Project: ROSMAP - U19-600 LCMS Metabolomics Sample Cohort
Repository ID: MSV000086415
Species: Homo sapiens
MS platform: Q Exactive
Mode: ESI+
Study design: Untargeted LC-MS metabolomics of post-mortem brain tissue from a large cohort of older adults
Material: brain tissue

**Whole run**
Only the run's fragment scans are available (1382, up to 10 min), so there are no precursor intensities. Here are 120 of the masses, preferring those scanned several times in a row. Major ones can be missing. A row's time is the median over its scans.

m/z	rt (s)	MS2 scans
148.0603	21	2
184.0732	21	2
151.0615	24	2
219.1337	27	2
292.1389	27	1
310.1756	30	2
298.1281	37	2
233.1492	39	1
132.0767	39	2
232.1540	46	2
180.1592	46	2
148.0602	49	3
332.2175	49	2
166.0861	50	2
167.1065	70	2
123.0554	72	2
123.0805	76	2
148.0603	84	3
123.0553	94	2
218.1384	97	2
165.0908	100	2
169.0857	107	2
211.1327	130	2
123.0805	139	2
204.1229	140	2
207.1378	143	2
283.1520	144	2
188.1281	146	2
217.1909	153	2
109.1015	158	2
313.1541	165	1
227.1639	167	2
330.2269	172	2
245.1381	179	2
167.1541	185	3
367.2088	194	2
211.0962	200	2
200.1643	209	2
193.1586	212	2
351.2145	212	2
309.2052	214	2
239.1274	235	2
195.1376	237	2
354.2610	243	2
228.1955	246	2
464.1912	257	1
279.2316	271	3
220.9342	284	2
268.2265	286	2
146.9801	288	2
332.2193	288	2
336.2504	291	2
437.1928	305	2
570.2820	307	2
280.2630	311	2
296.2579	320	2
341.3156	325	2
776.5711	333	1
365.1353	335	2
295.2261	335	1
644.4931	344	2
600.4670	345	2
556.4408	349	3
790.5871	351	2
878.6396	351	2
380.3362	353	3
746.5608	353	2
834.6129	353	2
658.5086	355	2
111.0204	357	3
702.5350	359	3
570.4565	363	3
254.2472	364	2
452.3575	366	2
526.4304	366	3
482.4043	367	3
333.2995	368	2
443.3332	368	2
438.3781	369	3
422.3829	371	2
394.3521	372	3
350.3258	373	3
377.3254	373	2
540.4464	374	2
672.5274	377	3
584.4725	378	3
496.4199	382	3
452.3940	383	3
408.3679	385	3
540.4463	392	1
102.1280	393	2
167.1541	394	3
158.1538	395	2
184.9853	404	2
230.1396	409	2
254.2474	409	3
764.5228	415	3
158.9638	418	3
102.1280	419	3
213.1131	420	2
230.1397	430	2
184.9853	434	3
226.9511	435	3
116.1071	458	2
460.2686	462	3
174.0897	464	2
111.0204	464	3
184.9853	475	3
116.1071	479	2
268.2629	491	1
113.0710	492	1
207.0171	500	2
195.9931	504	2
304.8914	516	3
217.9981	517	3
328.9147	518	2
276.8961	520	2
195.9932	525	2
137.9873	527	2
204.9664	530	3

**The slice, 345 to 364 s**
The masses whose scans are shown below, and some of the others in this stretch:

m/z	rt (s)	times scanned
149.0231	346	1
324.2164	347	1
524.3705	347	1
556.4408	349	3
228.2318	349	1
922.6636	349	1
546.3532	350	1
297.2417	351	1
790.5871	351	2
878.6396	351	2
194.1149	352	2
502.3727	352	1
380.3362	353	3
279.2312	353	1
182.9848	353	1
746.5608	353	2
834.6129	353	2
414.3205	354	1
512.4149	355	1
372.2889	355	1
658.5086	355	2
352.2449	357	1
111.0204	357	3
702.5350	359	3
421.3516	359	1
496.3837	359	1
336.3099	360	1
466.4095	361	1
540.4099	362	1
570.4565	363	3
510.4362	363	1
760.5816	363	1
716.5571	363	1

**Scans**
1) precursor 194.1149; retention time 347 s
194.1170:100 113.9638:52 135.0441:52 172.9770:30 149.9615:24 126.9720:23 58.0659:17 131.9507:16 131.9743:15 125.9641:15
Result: Likely inorganic or metal-containing ion. A better scan would help confirm this. Confidence 0.77.

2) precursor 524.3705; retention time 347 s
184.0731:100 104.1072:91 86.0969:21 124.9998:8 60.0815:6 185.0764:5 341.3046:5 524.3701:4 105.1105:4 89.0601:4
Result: LPC 18:0, C26H54NO7P, [M+H]+; lysophosphatidylcholine by its class-specific fragments.
Peak assignments:
  m/z 60.0815 C3H10N+
  m/z 86.0969 C5H12N+
  m/z 104.1072 C5H14NO+
  m/z 124.9998 C2H6O4P+
  m/z 184.0731 C5H15NO4P+
  m/z 341.3046 C21H41O3+
  m/z 524.3701 C26H55NO7P+ precursor

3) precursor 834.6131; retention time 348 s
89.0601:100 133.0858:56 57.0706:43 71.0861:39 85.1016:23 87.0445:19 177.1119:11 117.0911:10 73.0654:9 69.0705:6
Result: Likely formula C41H84O15 ([M+NH4]+, ion C41H88NO15+). Confidence 0.83.
Chance of each structure for C41H84O15 [M+NH4]+:
  CCCCCCCCCCCCCOCCOCCOCCOCCOCCOCCOCCOCCOCCOCCOCCOCCOCCOCCO (28%)
  CC(C)CCCCCCCCCCOCCOCCOCCOCCOCCOCCOCCOCCOCCOCCOCCOCCOCCOCCO (6%)
  none of these (66%)
Peak assignments:
  m/z 57.0706 C4H9+
  m/z 69.0705 C5H9+
  m/z 71.0861 C5H11+
  m/z 73.0654 C4H9O+
  m/z 85.1016 C6H13+
  m/z 87.0445 C4H7O2+
  m/z 89.0601 C4H9O2+
  m/z 117.0911 C6H13O2+
  m/z 133.0858 C6H13O3+
  m/z 177.1119 C8H17O4+

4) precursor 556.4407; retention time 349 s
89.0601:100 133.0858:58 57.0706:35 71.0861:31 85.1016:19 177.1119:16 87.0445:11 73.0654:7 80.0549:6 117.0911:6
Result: [M+NH4]+ of C28H58O9; probably Octaethylene glycol monododecyl ether, CCCCCCCCCCCCOCCOCCOCCOCCOCCOCCOCCOCCO or a near isomer. Confidence 0.74. Likely class: Organooxygen compounds.
Peak assignments:
  m/z 57.0706 C4H9+
  m/z 71.0861 C5H11+
  m/z 73.0654 C4H9O+
  m/z 85.1016 C6H13+
  m/z 87.0445 C4H7O2+
  m/z 89.0601 C4H9O2+
  m/z 117.0911 C6H13O2+
  m/z 133.0858 C6H13O3+
  m/z 177.1119 C8H17O4+

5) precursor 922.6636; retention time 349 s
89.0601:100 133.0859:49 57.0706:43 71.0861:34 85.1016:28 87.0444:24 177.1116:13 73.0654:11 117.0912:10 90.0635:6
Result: Tentatively CCCCCCCCCCCCCOCCOCCOCCOCCOCCOCCOCCOCCOCCOCCOCCOCCOCCOCCOCCOCCO or a related isomer (C45H92O17, [M+NH4]+). Confidence 0.51.
Chance of each structure for C45H92O17 [M+NH4]+:
  CCCCCCCCCCCCCOCCOCCOCCOCCOCCOCCOCCOCCOCCOCCOCCOCCOCCOCCOCCOCCO (33%)
  CC(C)CCCCCCCCCCOCCOCCOCCOCCOCCOCCOCCOCCOCCOCCOCCOCCOCCOCCOCCOCCO (9%)
  none of these (58%)
Peak assignments:
  m/z 57.0706 C4H9+
  m/z 71.0861 C5H11+
  m/z 73.0654 C4H9O+
  m/z 85.1016 C6H13+
  m/z 87.0444 C4H7O2+
  m/z 89.0601 C4H9O2+
  m/z 117.0912 C6H13O2+
  m/z 133.0859 C6H13O3+
  m/z 177.1116 C8H17O4+

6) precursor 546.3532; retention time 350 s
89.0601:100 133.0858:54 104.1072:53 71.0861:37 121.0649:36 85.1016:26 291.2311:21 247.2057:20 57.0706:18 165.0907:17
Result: Elutes with scan 2, and the two masses fit one molecule, C26H54NO7P, as [M+H]+ there and [M+Na]+ here. A weak lead: LPC 18:0, C26H54NO7P, [M+Na]+. Confidence 0.61.
Peak assignments:
  m/z 57.0706 C4H9+
  m/z 71.0861 C5H11+
  m/z 85.1016 C6H13+
  m/z 104.1072 C5H14NO+
  m/z 121.0649 C8H9O+
  m/z 165.0907 C10H13O2+
  m/z 247.2057 C17H27O+

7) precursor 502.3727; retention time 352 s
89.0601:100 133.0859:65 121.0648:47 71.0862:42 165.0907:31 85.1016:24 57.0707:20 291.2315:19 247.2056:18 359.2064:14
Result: Likely formula C27H48O7 ([M+NH4]+, ion C27H52NO7+). Confidence 0.95. Likely class: Benzene and substituted derivatives.
Chance of each structure for C27H48O7 [M+NH4]+:
  CCCCCCC(C)(C)c1ccc(OCCOCCOCCOCCOCCOCCO)cc1 (21%)
  CCCCCCCCCc1ccc(OCCOCCOCCOCCOCCOCCO)cc1 (14%)
  none of these (65%)
Peak assignments:
  m/z 57.0707 C4H9+
  m/z 71.0862 C5H11+
  m/z 85.1016 C6H13+
  m/z 121.0648 C8H9O+
  m/z 165.0907 C10H13O2+
  m/z 247.2056 C17H27O+
  m/z 359.2064 C18H31O7+

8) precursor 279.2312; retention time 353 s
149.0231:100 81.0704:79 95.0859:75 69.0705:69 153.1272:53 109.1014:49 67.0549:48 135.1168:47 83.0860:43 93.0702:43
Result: Ion formula C18H31O2+; adduct and structure open. Confidence 1.00. Likely class: Fatty Acyls.
Peak assignments:
  m/z 67.0549 C5H7+
  m/z 69.0705 C5H9+
  m/z 81.0704 C6H9+
  m/z 83.0860 C6H11+
  m/z 93.0702 C7H9+
  m/z 95.0859 C7H11+
  m/z 109.1014 C8H13+
  m/z 135.1168 C10H15+
  m/z 153.1272 C10H17O+

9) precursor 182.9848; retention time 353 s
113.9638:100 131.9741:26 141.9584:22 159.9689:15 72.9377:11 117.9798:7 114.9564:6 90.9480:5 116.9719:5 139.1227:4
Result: Likely inorganic or metal-containing ion. Confidence 0.80.

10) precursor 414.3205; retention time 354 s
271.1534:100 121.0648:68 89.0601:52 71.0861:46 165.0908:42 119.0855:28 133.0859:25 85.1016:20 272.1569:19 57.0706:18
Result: Tentatively nonoxynol 4, CCCCCCCCCc1ccc(OCCOCCOCCOCCO)cc1 or a related isomer (C23H40O5, [M+NH4]+). Confidence 0.51.
Peak assignments:
  m/z 57.0706 C4H9+
  m/z 71.0861 C5H11+
  m/z 85.1016 C6H13+
  m/z 119.0855 C9H11+
  m/z 121.0648 C8H9O+
  m/z 165.0908 C10H13O2+
  m/z 271.1534 C14H23O5+

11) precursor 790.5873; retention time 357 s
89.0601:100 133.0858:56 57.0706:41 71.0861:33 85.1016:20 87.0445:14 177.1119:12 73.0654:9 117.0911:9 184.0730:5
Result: Likely formula C39H80O14 ([M+NH4]+, ion C39H84NO14+). Confidence 0.90. Likely class: Organooxygen compounds.
Chance of each structure for C39H80O14 [M+NH4]+:
  CCCCCCCCCCCCCOCCOCCOCCOCCOCCOCCOCCOCCOCCOCCOCCOCCOCCO (26%)
  CC(C)CCCCCCCCCCOCCOCCOCCOCCOCCOCCOCCOCCOCCOCCOCCOCCOCCO (5%)
  none of these (69%)
Peak assignments:
  m/z 57.0706 C4H9+
  m/z 71.0861 C5H11+
  m/z 73.0654 C4H9O+
  m/z 85.1016 C6H13+
  m/z 87.0445 C4H7O2+
  m/z 89.0601 C4H9O2+
  m/z 117.0911 C6H13O2+
  m/z 133.0858 C6H13O3+
  m/z 177.1119 C8H17O4+

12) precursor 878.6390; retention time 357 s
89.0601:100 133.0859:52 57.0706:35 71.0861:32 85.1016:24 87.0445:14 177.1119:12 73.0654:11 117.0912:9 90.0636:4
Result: Tentatively CCCCCCCCCCCCCOCCOCCOCCOCCOCCOCCOCCOCCOCCOCCOCCOCCOCCOCCOCCO or a related isomer (C43H88O16, [M+NH4]+). Confidence 0.51. Likely class: Organooxygen compounds.
Chance of each structure for C43H88O16 [M+NH4]+:
  CCCCCCCCCCCCCOCCOCCOCCOCCOCCOCCOCCOCCOCCOCCOCCOCCOCCOCCOCCO (28%)
  CC(C)CCCCCCCCCCOCCOCCOCCOCCOCCOCCOCCOCCOCCOCCOCCOCCOCCOCCOCCO (7%)
  none of these (65%)
Peak assignments:
  m/z 57.0706 C4H9+
  m/z 71.0861 C5H11+
  m/z 73.0654 C4H9O+
  m/z 85.1016 C6H13+
  m/z 87.0445 C4H7O2+
  m/z 89.0601 C4H9O2+
  m/z 117.0912 C6H13O2+
  m/z 133.0859 C6H13O3+
  m/z 177.1119 C8H17O4+

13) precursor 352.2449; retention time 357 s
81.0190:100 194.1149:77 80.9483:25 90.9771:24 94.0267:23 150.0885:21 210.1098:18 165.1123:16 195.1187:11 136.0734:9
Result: Likely formula C18H35NO4 ([M+Na]+, ion C18H35NNaO4+). Confidence 0.76.
Chance of each structure for C18H35NO4 [M+Na]+:
  CCCCCCCCC1OOC(CCCCCCCC(N)=O)O1 (in silico) (18%)
  none of these (82%)
Peak assignments:
  m/z 94.0267 C3H5NNaO+
  m/z 136.0734 C6H11NNaO+
  m/z 150.0885 C7H13NNaO+
  m/z 165.1123 C7H17O4+
  m/z 194.1149 C9H17NNaO2+
  m/z 210.1098 C9H17NNaO3+

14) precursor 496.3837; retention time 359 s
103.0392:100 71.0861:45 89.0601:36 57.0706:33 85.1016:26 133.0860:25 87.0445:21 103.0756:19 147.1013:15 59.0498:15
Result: Tentatively CCCCCCCCCCCCCOCCOCCOCCOCCOCCOCC(=O)O or a related isomer (C25H50O8, [M+NH4]+). Confidence 0.58. Likely class: Carboxylic acids and derivatives.
Peak assignments:
  m/z 57.0706 C4H9+
  m/z 59.0498 C3H7O+
  m/z 71.0861 C5H11+
  m/z 85.1016 C6H13+
  m/z 87.0445 C4H7O2+
  m/z 89.0601 C4H9O2+
  m/z 103.0392 C4H7O3+
  m/z 103.0756 C5H11O2+
  m/z 133.0860 C6H13O3+
  m/z 147.1013 C7H15O3+

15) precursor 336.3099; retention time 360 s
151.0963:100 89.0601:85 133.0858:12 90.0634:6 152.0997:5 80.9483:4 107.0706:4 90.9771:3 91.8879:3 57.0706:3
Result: [M+NH4]+ of C18H38O4; probably Triethylene Glycol Monododecyl Ether, CCCCCCCCCCCCOCCOCCOCCO or a near isomer. Confidence 0.78. Likely class: Organooxygen compounds.
Peak assignments:
  m/z 151.0963 C6H15O4+

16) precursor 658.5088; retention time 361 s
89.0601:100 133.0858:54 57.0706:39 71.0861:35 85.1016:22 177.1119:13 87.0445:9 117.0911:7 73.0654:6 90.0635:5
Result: Tentatively C13-Alcohol-10-ethoxylate, CCCCCCCCCCCCCOCCOCCOCCOCCOCCOCCOCCOCCOCCOCCO or a related isomer (C33H68O11, [M+NH4]+). Confidence 0.53. Likely class: Organooxygen compounds.
Chance of each structure for C33H68O11 [M+NH4]+:
  C13-Alcohol-10-ethoxylate, CCCCCCCCCCCCCOCCOCCOCCOCCOCCOCCOCCOCCOCCOCCO (38%)
  CC(C)CCCCCCCCCCOCCOCCOCCOCCOCCOCCOCCOCCOCCOCCO (4%)
  none of these (58%)
Peak assignments:
  m/z 57.0706 C4H9+
  m/z 71.0861 C5H11+
  m/z 73.0654 C4H9O+
  m/z 85.1016 C6H13+
  m/z 87.0445 C4H7O2+
  m/z 89.0601 C4H9O2+
  m/z 117.0911 C6H13O2+
  m/z 133.0858 C6H13O3+
  m/z 177.1119 C8H17O4+

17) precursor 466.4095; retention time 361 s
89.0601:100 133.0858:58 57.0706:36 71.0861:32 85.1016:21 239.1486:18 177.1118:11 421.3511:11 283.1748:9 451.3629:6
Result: Tentatively CCCCCCCCCCCCCCCOCCOCCOCCOCCOCCO or a related isomer (C25H52O6, [M+NH4]+). Confidence 0.56. Likely class: Organooxygen compounds.
Peak assignments:
  m/z 57.0706 C4H9+
  m/z 71.0861 C5H11+
  m/z 85.1016 C6H13+
  m/z 239.1486 C10H23O6+

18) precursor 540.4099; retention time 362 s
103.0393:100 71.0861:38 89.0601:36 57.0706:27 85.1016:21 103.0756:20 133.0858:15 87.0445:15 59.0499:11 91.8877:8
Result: Tentatively CCCCCCCCCCCCCOCCOCCOCCOCCOCCOCCOCC(=O)O or a related isomer (C27H54O9, [M+NH4]+). Confidence 0.64. Likely class: Carboxylic acids and derivatives.
Peak assignments:
  m/z 57.0706 C4H9+
  m/z 59.0499 C3H7O+
  m/z 71.0861 C5H11+
  m/z 85.1016 C6H13+
  m/z 87.0445 C4H7O2+
  m/z 89.0601 C4H9O2+
  m/z 103.0393 C4H7O3+
  m/z 103.0756 C5H11O2+
  m/z 133.0858 C6H13O3+

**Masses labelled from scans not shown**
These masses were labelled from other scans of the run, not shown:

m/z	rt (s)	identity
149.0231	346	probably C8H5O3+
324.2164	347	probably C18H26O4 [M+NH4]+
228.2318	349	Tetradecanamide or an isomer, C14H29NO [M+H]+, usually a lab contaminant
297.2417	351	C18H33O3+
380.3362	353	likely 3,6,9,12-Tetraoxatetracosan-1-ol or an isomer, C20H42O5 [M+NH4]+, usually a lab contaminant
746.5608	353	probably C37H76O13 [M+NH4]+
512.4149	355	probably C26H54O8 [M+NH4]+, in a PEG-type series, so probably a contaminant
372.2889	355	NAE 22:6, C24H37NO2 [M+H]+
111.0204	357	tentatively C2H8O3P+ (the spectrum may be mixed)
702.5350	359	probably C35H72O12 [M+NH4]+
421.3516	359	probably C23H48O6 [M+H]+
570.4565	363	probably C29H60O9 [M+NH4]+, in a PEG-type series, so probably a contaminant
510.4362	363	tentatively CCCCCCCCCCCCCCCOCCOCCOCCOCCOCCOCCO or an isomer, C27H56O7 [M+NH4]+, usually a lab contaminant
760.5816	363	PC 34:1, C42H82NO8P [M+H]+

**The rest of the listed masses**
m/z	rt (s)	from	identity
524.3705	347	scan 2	LPC 18:0, C26H54NO7P [M+H]+
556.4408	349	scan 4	likely Octaethylene glycol monododecyl ether or an isomer, C28H58O9 [M+NH4]+, usually a lab contaminant
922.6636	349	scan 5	tentatively CCCCCCCCCCCCCOCCOCCOCCOCCOCCOCCOCCOCCOCCOCCOCCOCCOCCOCCOCCOCCO or an isomer, C45H92O17 [M+NH4]+, usually a lab contaminant
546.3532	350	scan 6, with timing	probably [M+Na]+ of the molecule that gives 524.3705 (LPC 18:0)
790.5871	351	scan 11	probably C39H80O14 [M+NH4]+
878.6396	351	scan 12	tentatively CCCCCCCCCCCCCOCCOCCOCCOCCOCCOCCOCCOCCOCCOCCOCCOCCOCCOCCOCCO or an isomer, C43H88O16 [M+NH4]+, usually a lab contaminant
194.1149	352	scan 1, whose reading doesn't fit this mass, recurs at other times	unknown (perhaps background, or a peak's tail)
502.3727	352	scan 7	probably C27H48O7 [M+NH4]+
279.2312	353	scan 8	C18H31O2+
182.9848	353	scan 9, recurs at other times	probably an inorganic or metal-containing ion (perhaps background, or a peak's tail)
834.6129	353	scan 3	probably C41H84O15 [M+NH4]+
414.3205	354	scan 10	tentatively nonoxynol 4 or an isomer, C23H40O5 [M+NH4]+, usually a lab contaminant
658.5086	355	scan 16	tentatively C13-Alcohol-10-ethoxylate or an isomer, C33H68O11 [M+NH4]+, usually a lab contaminant
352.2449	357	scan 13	probably C18H35NO4 [M+Na]+
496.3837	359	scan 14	tentatively CCCCCCCCCCCCCOCCOCCOCCOCCOCCOCC(=O)O or an isomer, C25H50O8 [M+NH4]+, usually a lab contaminant
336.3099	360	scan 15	likely Triethylene Glycol Monododecyl Ether or an isomer, C18H38O4 [M+NH4]+, usually a lab contaminant
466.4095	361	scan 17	tentatively CCCCCCCCCCCCCCCOCCOCCOCCOCCOCCO or an isomer, C25H52O6 [M+NH4]+, usually a lab contaminant
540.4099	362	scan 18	tentatively CCCCCCCCCCCCCOCCOCCOCCOCCOCCOCCOCC(=O)O or an isomer, C27H54O9 [M+NH4]+, usually a lab contaminant
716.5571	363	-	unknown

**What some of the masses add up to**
- At 347 s, 2 masses probably come from one molecule, LPC 18:0 (C26H54NO7P): 524.3705 [M+H]+ and 546.3532 [M+Na]+.